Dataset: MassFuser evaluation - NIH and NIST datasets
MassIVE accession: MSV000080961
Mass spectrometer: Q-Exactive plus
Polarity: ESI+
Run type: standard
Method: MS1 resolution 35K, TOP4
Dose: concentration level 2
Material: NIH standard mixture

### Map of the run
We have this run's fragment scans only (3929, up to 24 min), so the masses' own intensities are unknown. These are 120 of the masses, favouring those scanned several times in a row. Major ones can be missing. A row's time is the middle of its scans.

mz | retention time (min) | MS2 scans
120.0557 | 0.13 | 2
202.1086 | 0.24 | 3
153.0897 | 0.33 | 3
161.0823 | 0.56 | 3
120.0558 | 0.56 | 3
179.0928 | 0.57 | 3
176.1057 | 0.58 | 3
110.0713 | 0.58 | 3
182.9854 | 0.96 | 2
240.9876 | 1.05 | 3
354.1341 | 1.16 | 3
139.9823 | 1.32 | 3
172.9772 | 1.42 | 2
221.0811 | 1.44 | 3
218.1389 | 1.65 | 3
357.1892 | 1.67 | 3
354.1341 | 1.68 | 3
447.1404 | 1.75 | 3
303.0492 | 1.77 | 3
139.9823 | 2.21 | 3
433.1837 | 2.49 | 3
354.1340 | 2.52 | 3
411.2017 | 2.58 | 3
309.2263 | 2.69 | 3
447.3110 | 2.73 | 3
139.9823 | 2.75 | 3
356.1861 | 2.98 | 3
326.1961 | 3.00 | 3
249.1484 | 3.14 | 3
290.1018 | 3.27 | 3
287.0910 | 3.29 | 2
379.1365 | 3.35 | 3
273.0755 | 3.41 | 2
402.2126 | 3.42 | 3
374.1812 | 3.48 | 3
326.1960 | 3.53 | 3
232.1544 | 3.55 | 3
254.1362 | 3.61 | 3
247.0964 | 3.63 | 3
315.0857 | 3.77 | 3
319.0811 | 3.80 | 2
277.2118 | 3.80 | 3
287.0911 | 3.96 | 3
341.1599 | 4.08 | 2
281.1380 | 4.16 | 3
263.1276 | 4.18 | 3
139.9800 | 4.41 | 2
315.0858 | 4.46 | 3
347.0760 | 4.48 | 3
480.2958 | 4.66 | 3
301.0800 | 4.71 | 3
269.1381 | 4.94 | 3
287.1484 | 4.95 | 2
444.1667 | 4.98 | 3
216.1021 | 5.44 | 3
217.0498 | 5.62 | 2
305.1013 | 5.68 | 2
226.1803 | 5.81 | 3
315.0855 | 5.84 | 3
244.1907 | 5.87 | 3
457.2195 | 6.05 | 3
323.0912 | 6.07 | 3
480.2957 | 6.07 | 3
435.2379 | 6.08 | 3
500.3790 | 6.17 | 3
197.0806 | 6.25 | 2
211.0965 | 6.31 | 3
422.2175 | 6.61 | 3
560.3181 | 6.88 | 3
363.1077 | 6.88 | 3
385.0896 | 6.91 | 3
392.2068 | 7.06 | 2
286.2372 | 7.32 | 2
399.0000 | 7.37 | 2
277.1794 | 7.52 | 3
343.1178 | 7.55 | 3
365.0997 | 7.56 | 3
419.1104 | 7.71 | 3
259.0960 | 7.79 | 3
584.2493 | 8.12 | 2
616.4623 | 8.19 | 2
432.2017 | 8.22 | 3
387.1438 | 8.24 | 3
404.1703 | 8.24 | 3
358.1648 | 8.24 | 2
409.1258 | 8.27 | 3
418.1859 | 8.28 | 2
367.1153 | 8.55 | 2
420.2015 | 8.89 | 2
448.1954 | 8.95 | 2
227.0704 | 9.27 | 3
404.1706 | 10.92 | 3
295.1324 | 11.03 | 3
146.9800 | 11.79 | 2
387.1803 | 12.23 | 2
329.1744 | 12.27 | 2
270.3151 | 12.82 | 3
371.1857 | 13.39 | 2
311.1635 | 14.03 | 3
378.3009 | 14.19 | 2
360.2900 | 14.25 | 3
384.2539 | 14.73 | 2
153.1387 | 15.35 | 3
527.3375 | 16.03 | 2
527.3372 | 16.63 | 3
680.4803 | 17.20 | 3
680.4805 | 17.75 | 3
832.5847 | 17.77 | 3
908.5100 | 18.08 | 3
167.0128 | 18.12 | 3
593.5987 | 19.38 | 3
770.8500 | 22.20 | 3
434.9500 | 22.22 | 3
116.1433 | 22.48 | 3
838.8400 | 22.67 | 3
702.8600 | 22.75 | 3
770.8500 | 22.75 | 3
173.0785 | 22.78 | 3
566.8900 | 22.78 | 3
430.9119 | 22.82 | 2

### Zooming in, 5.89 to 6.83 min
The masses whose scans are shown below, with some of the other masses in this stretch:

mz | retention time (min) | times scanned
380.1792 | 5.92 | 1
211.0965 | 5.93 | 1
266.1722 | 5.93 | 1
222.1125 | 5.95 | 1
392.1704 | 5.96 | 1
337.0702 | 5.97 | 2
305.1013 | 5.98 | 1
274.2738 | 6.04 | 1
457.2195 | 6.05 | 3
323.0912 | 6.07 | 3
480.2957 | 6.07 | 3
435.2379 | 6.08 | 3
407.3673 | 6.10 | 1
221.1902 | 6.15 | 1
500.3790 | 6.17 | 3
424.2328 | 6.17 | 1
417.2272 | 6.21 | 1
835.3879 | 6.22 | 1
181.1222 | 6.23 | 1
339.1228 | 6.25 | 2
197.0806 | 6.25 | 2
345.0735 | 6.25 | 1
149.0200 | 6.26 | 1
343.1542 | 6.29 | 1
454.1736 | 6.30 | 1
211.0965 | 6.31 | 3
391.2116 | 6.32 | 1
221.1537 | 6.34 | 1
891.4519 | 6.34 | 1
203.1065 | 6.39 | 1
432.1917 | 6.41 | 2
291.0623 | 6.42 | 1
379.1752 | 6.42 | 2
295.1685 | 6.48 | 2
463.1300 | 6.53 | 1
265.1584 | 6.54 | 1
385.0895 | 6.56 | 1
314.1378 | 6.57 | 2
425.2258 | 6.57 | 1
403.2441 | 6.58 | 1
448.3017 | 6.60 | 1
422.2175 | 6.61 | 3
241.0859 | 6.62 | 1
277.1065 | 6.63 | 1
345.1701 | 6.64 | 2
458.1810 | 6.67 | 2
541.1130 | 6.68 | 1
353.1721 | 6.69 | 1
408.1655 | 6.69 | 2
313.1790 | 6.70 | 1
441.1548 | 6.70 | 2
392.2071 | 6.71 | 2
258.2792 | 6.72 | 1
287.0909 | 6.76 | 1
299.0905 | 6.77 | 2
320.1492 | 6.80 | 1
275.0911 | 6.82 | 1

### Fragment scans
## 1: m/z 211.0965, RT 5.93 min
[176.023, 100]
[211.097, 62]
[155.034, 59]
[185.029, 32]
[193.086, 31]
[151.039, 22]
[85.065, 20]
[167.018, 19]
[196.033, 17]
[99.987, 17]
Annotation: C11H15O4+; most likely C11H14O4 as [M+H]+. No structure assigned.

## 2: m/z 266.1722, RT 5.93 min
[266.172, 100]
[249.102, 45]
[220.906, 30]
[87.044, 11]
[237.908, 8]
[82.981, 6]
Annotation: The ion is C13H25NNaO3+. Another ion of the same compound would help confirm this.

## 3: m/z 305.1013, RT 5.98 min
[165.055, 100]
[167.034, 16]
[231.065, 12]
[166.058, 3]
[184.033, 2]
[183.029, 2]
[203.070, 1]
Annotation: C16H17O6+; most likely C16H16O6 as [M+H]+. No structure assigned. Confidence 0.95.
Annotated peaks: 231.065 C13H11O4+; 167.034 C8H7O4+; 165.055 C9H9O3+

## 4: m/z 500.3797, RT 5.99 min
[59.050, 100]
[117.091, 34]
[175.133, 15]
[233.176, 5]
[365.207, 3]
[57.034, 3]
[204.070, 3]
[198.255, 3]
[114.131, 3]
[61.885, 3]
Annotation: [M+NH4]+ of C24H50O9, probably PPG (8), CC(O)COC(C)COC(C)COC(C)COC(C)COC(C)COC(C)COC(C)CO. Confidence 0.72. Likely class: Organooxygen compounds.
Annotated peaks: 175.133 C9H19O3+; 117.091 C6H13O2+; 59.050 C3H7O+
Structure candidates for C24H50O9 [M+NH4]+, most likely first: PPG (8), CC(O)COC(C)COC(C)COC(C)COC(C)COC(C)COC(C)COC(C)CO 72%; CC(O)COC(C)COC(C)COC(C)COCC(C)OCC(C)OCC(C)OCC(C)O 6%; not listed 22%

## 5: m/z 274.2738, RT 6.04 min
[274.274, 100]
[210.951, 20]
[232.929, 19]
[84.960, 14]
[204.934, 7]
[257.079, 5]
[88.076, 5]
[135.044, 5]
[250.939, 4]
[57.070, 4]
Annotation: Tentative composition C16H36NO2+.

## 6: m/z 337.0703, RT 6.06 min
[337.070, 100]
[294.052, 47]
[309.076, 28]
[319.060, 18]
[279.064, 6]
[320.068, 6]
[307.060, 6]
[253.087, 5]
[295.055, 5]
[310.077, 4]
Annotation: The ion is C19H13O6+. Confidence 1.00.
Annotated peaks: 337.070 precursor; 320.068 C19H12O5+•; 319.060 C19H11O5+; 309.076 C18H13O5+; 307.060 C18H11O5+; 294.052 C17H10O5+•; 279.064 C17H11O4+; 253.087 C16H13O3+
Structure candidates for C19H12O6 [M+H]+, most likely first: 1,7,8,12-tetrahydroxy-3-methylbenzo[a]anthracene-5,6-dione, Cc1cc(O)c2c(c1)C(=O)C(=O)c1c-2c(O)c2cccc(O)c2c1O 8%; 5,12-dihydroxy-10-methoxy-4H-tetracene-1,6,11-trione, COc1cccc2c1C(=O)c1c(O)c3c(c(O)c1C2=O)CC=CC3=O 4%; not listed 88%

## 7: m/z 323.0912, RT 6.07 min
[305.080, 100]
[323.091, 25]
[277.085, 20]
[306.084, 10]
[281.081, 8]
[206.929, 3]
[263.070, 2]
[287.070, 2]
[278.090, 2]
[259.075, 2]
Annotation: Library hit: Tetrangomycin; C19H14O5; [M+H]+; CC1(O)CC(=O)c2c(ccc3c2C(=O)c2cccc(O)c2C3=O)C1. Compound class: Phenylpropanoids and polyketides > Angucyclines.
Annotated peaks: 323.091 precursor; 305.080 C19H13O4+; 287.070 C19H11O3+; 281.081 C17H13O4+; 277.085 C18H13O3+; 263.070 C17H11O3+; 259.075 C18H11O2+

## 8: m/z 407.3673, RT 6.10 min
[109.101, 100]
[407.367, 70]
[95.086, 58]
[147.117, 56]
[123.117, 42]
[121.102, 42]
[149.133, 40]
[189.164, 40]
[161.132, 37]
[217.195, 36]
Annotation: The ion is C30H47+. Confidence 0.97.
Annotated peaks: 407.367 precursor; 217.195 C16H25+; 189.164 C14H21+; 161.132 C12H17+; 149.133 C11H17+; 147.117 C11H15+; 123.117 C9H15+; 121.102 C9H13+; 109.101 C8H13+; 95.086 C7H11+

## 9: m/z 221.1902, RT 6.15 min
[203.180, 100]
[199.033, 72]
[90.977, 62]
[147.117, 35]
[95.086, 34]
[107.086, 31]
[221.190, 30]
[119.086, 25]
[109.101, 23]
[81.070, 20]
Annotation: The ion is C15H25O+. Confidence 1.00.
Annotated peaks: 221.190 precursor; 203.180 C15H23+; 147.117 C11H15+; 119.086 C9H11+; 109.101 C8H13+; 107.086 C8H11+; 95.086 C7H11+; 81.070 C6H9+
Structure candidates for C15H24O [M+H]+, most likely first: b-Caryophyllene oxide, C=C1CCC2OC2(C)CCC2C1CC2(C)C 28%; C=C1CCC2C3C1CCC(C)C3OC2(C)C 5%; not listed 67%

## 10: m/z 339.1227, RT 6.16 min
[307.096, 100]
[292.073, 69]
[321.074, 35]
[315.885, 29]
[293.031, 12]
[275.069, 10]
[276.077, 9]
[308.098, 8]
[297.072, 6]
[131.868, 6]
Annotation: [M+H]+ of C20H18O5; a weak lead is Terphenyllin, COc1cc(-c2ccc(O)cc2)c(OC)c(O)c1-c1ccc(O)cc1 or something close to it. Confidence 0.56.
Annotated peaks: 307.096 C19H15O4+; 292.073 C18H12O4+•
Structure candidates for C20H18O5 [M+H]+, most likely first: Terphenyllin, COc1cc(-c2ccc(O)cc2)c(OC)c(O)c1-c1ccc(O)cc1 19%; not listed 81%

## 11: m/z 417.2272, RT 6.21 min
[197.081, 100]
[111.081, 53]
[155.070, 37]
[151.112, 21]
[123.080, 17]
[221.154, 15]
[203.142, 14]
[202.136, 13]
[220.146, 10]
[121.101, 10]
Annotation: The ion is C24H33O6+. Confidence 1.00. Likely class: Fatty Acyls.
Annotated peaks: 221.154 C14H21O2+; 220.146 C14H20O2+•; 203.142 C14H19O+; 202.136 C14H18O+•; 197.081 C10H13O4+; 155.070 C8H11O3+; 151.112 C10H15O+; 123.080 C8H11O+; 121.101 C9H13+; 111.081 C7H11O+

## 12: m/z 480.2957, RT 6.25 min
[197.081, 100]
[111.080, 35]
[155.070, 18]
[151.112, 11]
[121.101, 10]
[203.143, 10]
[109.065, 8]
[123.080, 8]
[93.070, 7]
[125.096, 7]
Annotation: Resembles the [M+NH4]+ spectrum of Verrucosidinol (COc1c(C)c(C(C)(O)C(O)C(C)=CC(C)=CC2(C)OC(C)C3(C)OC23)oc(=O)c1C, m/z 452.2643); the precursor differs by +C2H4. That gives C26H38O7 ([M+NH4]+). The link is tentative.
Annotated peaks: 203.143 C14H19O+; 197.081 C10H13O4+; 155.070 C8H11O3+; 151.112 C10H15O+; 125.096 C8H13O+; 123.080 C8H11O+; 121.101 C9H13+; 111.080 C7H11O+; 109.065 C7H9O+; 93.070 C7H9+

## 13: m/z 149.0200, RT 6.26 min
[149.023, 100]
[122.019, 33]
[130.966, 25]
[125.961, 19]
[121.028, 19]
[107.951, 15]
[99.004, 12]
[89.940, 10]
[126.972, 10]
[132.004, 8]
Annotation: Reads as inorganic or metal-containing ion. Confidence 0.80.

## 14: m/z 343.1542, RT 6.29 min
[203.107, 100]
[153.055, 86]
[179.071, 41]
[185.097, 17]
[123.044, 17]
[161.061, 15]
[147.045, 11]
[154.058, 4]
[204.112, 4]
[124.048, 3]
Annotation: The ion is C20H23O5+. Confidence 1.00.
Annotated peaks: 203.107 C13H15O2+; 185.097 C13H13O+; 179.071 C10H11O3+; 161.061 C10H9O2+; 153.055 C8H9O3+; 147.045 C9H7O2+; 123.044 C7H7O2+

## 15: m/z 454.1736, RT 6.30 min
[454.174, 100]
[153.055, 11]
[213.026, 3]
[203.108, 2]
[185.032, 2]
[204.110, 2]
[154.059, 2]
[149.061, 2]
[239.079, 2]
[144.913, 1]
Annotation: Tentatively Asterrelenin, C=CC(C)(C)C12CC3(O)C(=O)Nc4ccccc4C(=O)N3C1N(C(C)=O)c1ccccc12 (C25H25N3O4, [M+Na]+). Confidence 0.57. Likely class: Indoles and derivatives. Another ion of the same compound would help confirm this.
Annotated peaks: 454.174 precursor; 239.079 C12H12N2NaO2+; 213.026 C9H6N2NaO3+; 204.110 C9H15N3NaO+; 203.108 C13H15O2+; 185.032 C8H6N2NaO2+; 153.055 C8H9O3+; 149.061 C9H9O2+

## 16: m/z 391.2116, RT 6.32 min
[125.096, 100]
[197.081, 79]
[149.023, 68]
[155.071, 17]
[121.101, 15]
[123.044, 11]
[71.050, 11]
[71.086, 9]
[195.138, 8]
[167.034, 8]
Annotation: The ion is C22H31O6+. Confidence 0.99.
Annotated peaks: 197.081 C10H13O4+; 195.138 C12H19O2+; 167.034 C8H7O4+; 155.071 C8H11O3+; 149.023 C8H5O3+; 125.096 C8H13O+; 123.044 C7H7O2+; 121.101 C9H13+; 71.086 C5H11+; 71.050 C4H7O+

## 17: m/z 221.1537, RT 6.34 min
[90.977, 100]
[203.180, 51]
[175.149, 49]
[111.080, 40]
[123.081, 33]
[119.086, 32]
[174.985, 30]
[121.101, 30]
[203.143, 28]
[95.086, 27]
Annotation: The ion is C14H21O2+. Confidence 0.99.
Annotated peaks: 203.143 C14H19O+; 175.149 C13H19+; 123.081 C8H11O+; 121.101 C9H13+; 119.086 C9H11+; 111.080 C7H11O+; 95.086 C7H11+

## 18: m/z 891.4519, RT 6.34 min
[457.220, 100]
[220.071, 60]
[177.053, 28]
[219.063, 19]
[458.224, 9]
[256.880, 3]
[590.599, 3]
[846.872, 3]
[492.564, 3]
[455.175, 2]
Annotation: The ion is C48H68NaO14+. Confidence 1.00.
Annotated peaks: 220.071 C10H13NaO4+•; 219.063 C10H12NaO4+; 177.053 C8H10NaO3+

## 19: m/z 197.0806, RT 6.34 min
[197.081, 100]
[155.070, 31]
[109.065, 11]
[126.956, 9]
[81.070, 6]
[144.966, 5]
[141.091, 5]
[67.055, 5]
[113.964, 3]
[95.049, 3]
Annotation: C10H13O4+; most likely C10H12O4 as [M+H]+. No structure assigned. Confidence 0.96. Likely class: Organooxygen compounds.
Annotated peaks: 197.081 precursor; 155.070 C8H11O3+; 141.091 C8H13O2+; 109.065 C7H9O+; 95.049 C6H7O+; 81.070 C6H9+; 67.055 C5H7+
Structure candidates for C10H12O4 [M+H]+, most likely first: 6-acetyl-4-methoxy-3,5-dimethyl-2H-pyran-2-one, COc1c(C)c(C(C)=O)oc(=O)c1C 27%; Cantharidin, CC12C(=O)OC(=O)C1(C)C1CCC2O1 23%; 2-acetyl-6-methoxy-3,5-dimethylpyran-4-one, COc1oc(C(C)=O)c(C)c(=O)c1C 4%; not listed 46%

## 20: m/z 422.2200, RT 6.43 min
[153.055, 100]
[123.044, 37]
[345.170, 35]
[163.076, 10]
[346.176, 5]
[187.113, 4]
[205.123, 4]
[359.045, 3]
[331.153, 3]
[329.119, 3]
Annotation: Likely COc1cc(CCC(CCCCc2ccc(O)c(O)c2)OC(C)=O)cc(O)c1O or a close isomer (C22H28O7, [M+NH4]+). Confidence 0.77. Likely class: Diarylheptanoids.
Annotated peaks: 345.170 C20H25O5+; 187.113 C13H15O+; 163.076 C10H11O2+; 153.055 C8H9O3+; 123.044 C7H7O2+
Structure candidates for C22H28O7 [M+NH4]+, most likely first: COc1cc(CCC(CCCCc2ccc(O)c(O)c2)OC(C)=O)cc(O)c1O 39%; not listed 61%

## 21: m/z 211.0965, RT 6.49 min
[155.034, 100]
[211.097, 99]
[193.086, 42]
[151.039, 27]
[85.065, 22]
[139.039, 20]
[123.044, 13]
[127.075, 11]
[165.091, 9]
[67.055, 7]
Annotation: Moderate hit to phlorisovalerophenone, CC(C)CC(=O)c1c(O)cc(O)cc1O; C11H14O4 as [M+H]+. The formula is firmer than the structure. (Organic oxygen compounds / Organooxygen compounds).
Annotated peaks: 211.097 precursor; 193.086 C11H13O3+; 165.091 C10H13O2+; 155.034 C7H7O4+; 151.039 C8H7O3+; 139.039 C7H7O3+; 127.075 C7H11O2+; 123.044 C7H7O2+

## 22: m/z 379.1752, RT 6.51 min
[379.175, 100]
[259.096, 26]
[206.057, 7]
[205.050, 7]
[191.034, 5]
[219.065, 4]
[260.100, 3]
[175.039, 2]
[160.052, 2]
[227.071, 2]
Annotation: C20H26O7, seen as [M+H]+. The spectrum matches [2,3-dihydroxy-1-(7-methoxy-2-oxochromen-6-yl)-3-methylbutyl] 3-methylbutanoate [IIN-based: Match], COc1cc2oc(=O)ccc2cc1C(OC(=O)CC(C)C)C(O)C(C)(C)O (MSI level 2).
Annotated peaks: 379.175 precursor; 259.096 C15H15O4+; 219.065 C12H11O4+; 206.057 C11H10O4+•; 205.050 C11H9O4+; 191.034 C10H7O4+; 175.039 C10H7O3+ from *c1cc2ccc(=O)oc2cc1OC

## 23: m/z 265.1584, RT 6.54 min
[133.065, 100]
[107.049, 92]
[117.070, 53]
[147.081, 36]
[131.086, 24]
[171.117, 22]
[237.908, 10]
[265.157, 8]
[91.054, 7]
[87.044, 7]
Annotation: The ion is C19H21O+. Confidence 1.00.
Annotated peaks: 265.157 precursor; 171.117 C13H15+; 147.081 C10H11O+; 133.065 C9H9O+; 131.086 C10H11+; 117.070 C9H9+; 107.049 C7H7O+; 91.054 C7H7+

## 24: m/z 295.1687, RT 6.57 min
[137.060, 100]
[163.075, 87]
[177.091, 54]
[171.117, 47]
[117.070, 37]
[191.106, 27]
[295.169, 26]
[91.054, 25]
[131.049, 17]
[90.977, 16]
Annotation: The ion is C20H23O2+. Confidence 1.00. Likely class: Diarylheptanoids.
Annotated peaks: 295.169 precursor; 191.106 C12H15O2+; 177.091 C11H13O2+; 171.117 C13H15+; 163.075 C10H11O2+; 137.060 C8H9O2+; 131.049 C9H7O+; 117.070 C9H9+; 91.054 C7H7+
Structure candidates, most likely first: COc1cc(CCC(O)CC=CCc2ccccc2)ccc1O as [M+H-H2O]+ (in silico) 13%; 1-(4-hydroxy-3-methoxyphenyl)-7-phenylheptane-3,5-diol, COc1cc(CCC(O)CC(O)CCc2ccccc2)ccc1O as [M+H-2H2O]+ 6%; not listed 81%

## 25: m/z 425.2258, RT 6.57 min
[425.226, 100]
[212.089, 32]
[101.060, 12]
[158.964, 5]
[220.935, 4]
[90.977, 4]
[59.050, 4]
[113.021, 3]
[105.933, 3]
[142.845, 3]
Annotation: C19H34N2NaO7+; most likely C19H34N2O7 as [M+Na]+. No structure assigned. Another ion of the same compound would help confirm this. Confidence 0.92.
Annotated peaks: 425.226 precursor; 212.089 C8H15NNaO4+; 113.021 C3H6NaO3+; 101.060 C5H9O2+; 59.050 C3H7O+

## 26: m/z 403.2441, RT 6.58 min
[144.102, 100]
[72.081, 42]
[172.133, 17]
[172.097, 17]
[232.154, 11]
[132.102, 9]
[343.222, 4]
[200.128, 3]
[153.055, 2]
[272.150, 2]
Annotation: Comes out with scan 25, and the two masses fit one molecule, C19H34N2O7, as [M+Na]+ there and [M+H]+ here. That would make the ion C19H35N2O7+.
Annotated peaks: 343.222 C17H31N2O5+; 232.154 C11H22NO4+; 172.133 C9H18NO2+; 172.097 C8H14NO3+; 144.102 C7H14NO2+; 132.102 C6H14NO2+; 72.081 C4H10N+
Structure candidates for C19H34N2O7 [M+H]+, most likely first: COC(=O)C(NC(=O)C(OC(=O)C(NC(=O)C(C)O)C(C)C)C(C)C)C(C)C (in silico) 12%; not listed 88%

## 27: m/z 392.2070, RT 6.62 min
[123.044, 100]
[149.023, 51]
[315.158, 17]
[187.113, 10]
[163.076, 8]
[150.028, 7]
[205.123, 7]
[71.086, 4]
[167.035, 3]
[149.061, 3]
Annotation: C21H26O6, [M+NH4]+: 1,7-bis(3,4-dihydroxyphenyl)heptan-3-yl acetate or an isomer (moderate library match). CC(=O)OC(CCCCc1ccc(O)c(O)c1)CCc1ccc(O)c(O)c1.
Annotated peaks: 315.158 C19H23O4+; 205.123 C13H17O2+; 187.113 C13H15O+; 163.076 C10H11O2+; 123.044 C7H7O2+

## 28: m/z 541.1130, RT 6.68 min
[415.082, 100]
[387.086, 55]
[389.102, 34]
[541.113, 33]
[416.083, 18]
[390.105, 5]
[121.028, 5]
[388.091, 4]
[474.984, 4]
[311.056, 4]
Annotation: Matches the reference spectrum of Volkensiflavone. Formula C30H20O10, ion [M+H]+, structure O=C1c2c(O)cc(O)cc2OC(c2ccc(O)cc2)C1c1c(O)cc(O)c2c(=O)cc(-c3ccc(O)cc3)oc12.
Annotated peaks: 541.113 precursor; 415.082 C24H15O7+; 389.102 C23H17O6+; 387.086 C23H15O6+

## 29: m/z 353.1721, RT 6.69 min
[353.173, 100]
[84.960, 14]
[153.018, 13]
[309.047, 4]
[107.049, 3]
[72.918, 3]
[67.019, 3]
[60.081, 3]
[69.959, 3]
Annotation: The ion is C20H26NaO4+. Another ion of the same compound would help confirm this.

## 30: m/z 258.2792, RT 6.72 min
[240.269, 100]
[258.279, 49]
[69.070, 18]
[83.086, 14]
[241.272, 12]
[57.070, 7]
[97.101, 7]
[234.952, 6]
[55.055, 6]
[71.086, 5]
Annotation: C16H36NO+; most likely C16H35NO as [M+H]+. No structure assigned. Confidence 0.99.
Annotated peaks: 258.279 precursor; 240.269 C16H34N+; 97.101 C7H13+; 83.086 C6H11+; 71.086 C5H11+; 69.070 C5H9+; 57.070 C4H9+; 55.055 C4H7+
Structure candidates for C16H35NO [M+H]+, most likely first: 1-aminohexadecan-2-ol, CCCCCCCCCCCCCCC(O)CN 22%; CCCCCCCCCCCCC(O)CCCN (in silico) 3%; not listed 75%

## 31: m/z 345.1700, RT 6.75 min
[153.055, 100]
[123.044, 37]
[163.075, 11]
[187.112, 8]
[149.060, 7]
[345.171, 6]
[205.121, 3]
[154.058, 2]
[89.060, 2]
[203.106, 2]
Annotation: The ion is C20H25O5+. Confidence 1.00.
Annotated peaks: 345.171 precursor; 187.112 C13H15O+; 163.075 C10H11O2+; 153.055 C8H9O3+; 149.060 C9H9O2+; 123.044 C7H7O2+

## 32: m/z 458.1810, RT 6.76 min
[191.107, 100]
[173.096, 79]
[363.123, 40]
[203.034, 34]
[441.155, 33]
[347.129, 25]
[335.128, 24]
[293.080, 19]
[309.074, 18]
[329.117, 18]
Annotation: [M+NH4]+ of Butyrolactone III (C24H24O8); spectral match. COC(=O)C1(Cc2ccc(O)c(CC3OC3(C)C)c2)OC(=O)C(O)=C1c1ccc(O)cc1. (Lipids and lipid-like molecules / Fatty Acyls).
Annotated peaks: 441.155 C24H25O8+; 363.123 C22H19O5+; 347.129 C22H19O4+; 335.128 C21H19O4+; 329.117 C22H17O3+; 293.080 C18H13O4+; 203.034 C11H7O4+; 191.107 C12H15O2+ from *Cc1ccc(O)c(CC2OC2(C)C)c1; 173.096 C12H13O+

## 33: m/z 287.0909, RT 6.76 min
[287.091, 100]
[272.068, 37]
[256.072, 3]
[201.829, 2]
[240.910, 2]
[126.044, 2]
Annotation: The ion is C16H15O5+. Possibly formed in the source. Confidence 0.92.
Annotated peaks: 287.091 precursor; 272.068 C15H12O5+•

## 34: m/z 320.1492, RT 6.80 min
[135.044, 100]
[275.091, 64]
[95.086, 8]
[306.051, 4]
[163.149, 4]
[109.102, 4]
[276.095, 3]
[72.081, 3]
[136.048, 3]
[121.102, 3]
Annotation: C17H22NO5+; most likely C17H18O5 as [M+NH4]+. No structure assigned. Confidence 0.80.
Annotated peaks: 275.091 C15H15O5+; 135.044 C8H7O2+; 95.086 C7H11+

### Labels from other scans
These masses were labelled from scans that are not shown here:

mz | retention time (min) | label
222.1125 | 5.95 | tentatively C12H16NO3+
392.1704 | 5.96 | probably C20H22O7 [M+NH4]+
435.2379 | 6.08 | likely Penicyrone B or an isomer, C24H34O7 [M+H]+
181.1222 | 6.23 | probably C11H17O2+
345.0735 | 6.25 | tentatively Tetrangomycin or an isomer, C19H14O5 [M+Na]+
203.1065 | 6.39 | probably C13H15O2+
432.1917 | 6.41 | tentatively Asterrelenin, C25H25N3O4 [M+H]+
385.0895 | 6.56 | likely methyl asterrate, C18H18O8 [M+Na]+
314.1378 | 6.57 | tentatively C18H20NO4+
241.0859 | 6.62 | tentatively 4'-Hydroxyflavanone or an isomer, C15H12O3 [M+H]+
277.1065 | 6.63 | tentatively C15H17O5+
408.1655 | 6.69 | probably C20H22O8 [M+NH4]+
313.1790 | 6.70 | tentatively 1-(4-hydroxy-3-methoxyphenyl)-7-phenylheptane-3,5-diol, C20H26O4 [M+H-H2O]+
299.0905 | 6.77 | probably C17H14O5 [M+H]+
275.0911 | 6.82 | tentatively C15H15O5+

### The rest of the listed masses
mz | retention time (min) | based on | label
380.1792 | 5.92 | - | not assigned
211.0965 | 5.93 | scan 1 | probably C11H14O4 [M+H]+
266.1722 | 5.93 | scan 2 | probably C13H25NNaO3+
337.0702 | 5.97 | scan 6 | C19H13O6+
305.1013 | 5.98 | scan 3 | probably C16H16O6 [M+H]+
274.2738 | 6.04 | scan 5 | tentatively C16H36NO2+
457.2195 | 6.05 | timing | probably [M+Na]+ of the molecule that gives 435.2379 (likely Penicyrone B or an isomer)
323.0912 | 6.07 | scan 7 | putatively Tetrangomycin, C19H14O5 [M+H]+
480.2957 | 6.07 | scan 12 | probably C26H38O7 [M+NH4]+
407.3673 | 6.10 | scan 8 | C30H47+
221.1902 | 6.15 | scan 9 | C15H25O+
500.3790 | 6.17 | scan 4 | likely PPG (8), C24H50O9 [M+NH4]+, usually a lab contaminant
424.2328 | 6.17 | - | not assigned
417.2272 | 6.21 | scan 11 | C24H33O6+
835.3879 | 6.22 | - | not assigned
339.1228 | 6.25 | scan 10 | tentatively Terphenyllin or an isomer, C20H18O5 [M+H]+
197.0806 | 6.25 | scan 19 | probably C10H12O4 [M+H]+
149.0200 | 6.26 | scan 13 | probably an inorganic or metal-containing ion
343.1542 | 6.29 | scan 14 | C20H23O5+
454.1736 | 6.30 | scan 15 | tentatively Asterrelenin, C25H25N3O4 [M+Na]+
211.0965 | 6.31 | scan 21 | tentatively phlorisovalerophenone or an isomer, C11H14O4 [M+H]+
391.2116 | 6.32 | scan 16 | C22H31O6+
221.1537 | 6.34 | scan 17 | C14H21O2+
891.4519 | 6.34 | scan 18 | C48H68NaO14+
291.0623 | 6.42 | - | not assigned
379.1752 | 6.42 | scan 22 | putatively [2,3-dihydroxy-1-(7-methoxy-2-oxochromen-6-yl)-3-methylbutyl] 3-methylbutanoate [IIN-based: Match], C20H26O7 [M+H]+
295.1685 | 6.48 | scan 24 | C20H23O2+
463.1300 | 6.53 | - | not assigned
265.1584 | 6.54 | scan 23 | C19H21O+
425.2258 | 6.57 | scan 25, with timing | probably [M+Na]+ of the molecule that gives 403.2441 (C19H34N2O7)
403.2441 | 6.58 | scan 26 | probably C19H34N2O7 [M+H]+
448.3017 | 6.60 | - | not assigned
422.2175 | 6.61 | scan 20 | likely COc1cc(CCC(CCCCc2ccc(O)c(O)c2)OC(C)=O)cc(O)c1O or an isomer, C22H28O7 [M+NH4]+
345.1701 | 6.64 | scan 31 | C20H25O5+
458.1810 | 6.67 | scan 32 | putatively Butyrolactone III, C24H24O8 [M+NH4]+
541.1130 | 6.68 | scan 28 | putatively Volkensiflavone, C30H20O10 [M+H]+
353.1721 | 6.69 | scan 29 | probably C20H26NaO4+
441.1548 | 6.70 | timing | probably [M+H]+ of the molecule that gives 458.1810 (putatively Butyrolactone III)
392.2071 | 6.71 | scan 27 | tentatively 1,7-bis(3,4-dihydroxyphenyl)heptan-3-yl acetate or an isomer, C21H26O6 [M+NH4]+
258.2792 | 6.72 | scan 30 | probably C16H35NO [M+H]+
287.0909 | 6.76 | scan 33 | C16H15O5+
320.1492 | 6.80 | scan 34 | probably C17H18O5 [M+NH4]+

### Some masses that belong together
- At 6.08 min, 2 masses probably come from one molecule, likely Penicyrone B or an isomer (C24H34O7): 435.2379 [M+H]+ and 457.2195 [M+Na]+.
- At 6.58 min, 2 masses probably come from one molecule, C19H34N2O7: 403.2441 [M+H]+ and 425.2258 [M+Na]+.
- At 6.67 min, 2 masses probably come from one molecule, putatively Butyrolactone III (C24H24O8): 458.1810 [M+NH4]+ and 441.1548 [M+H]+.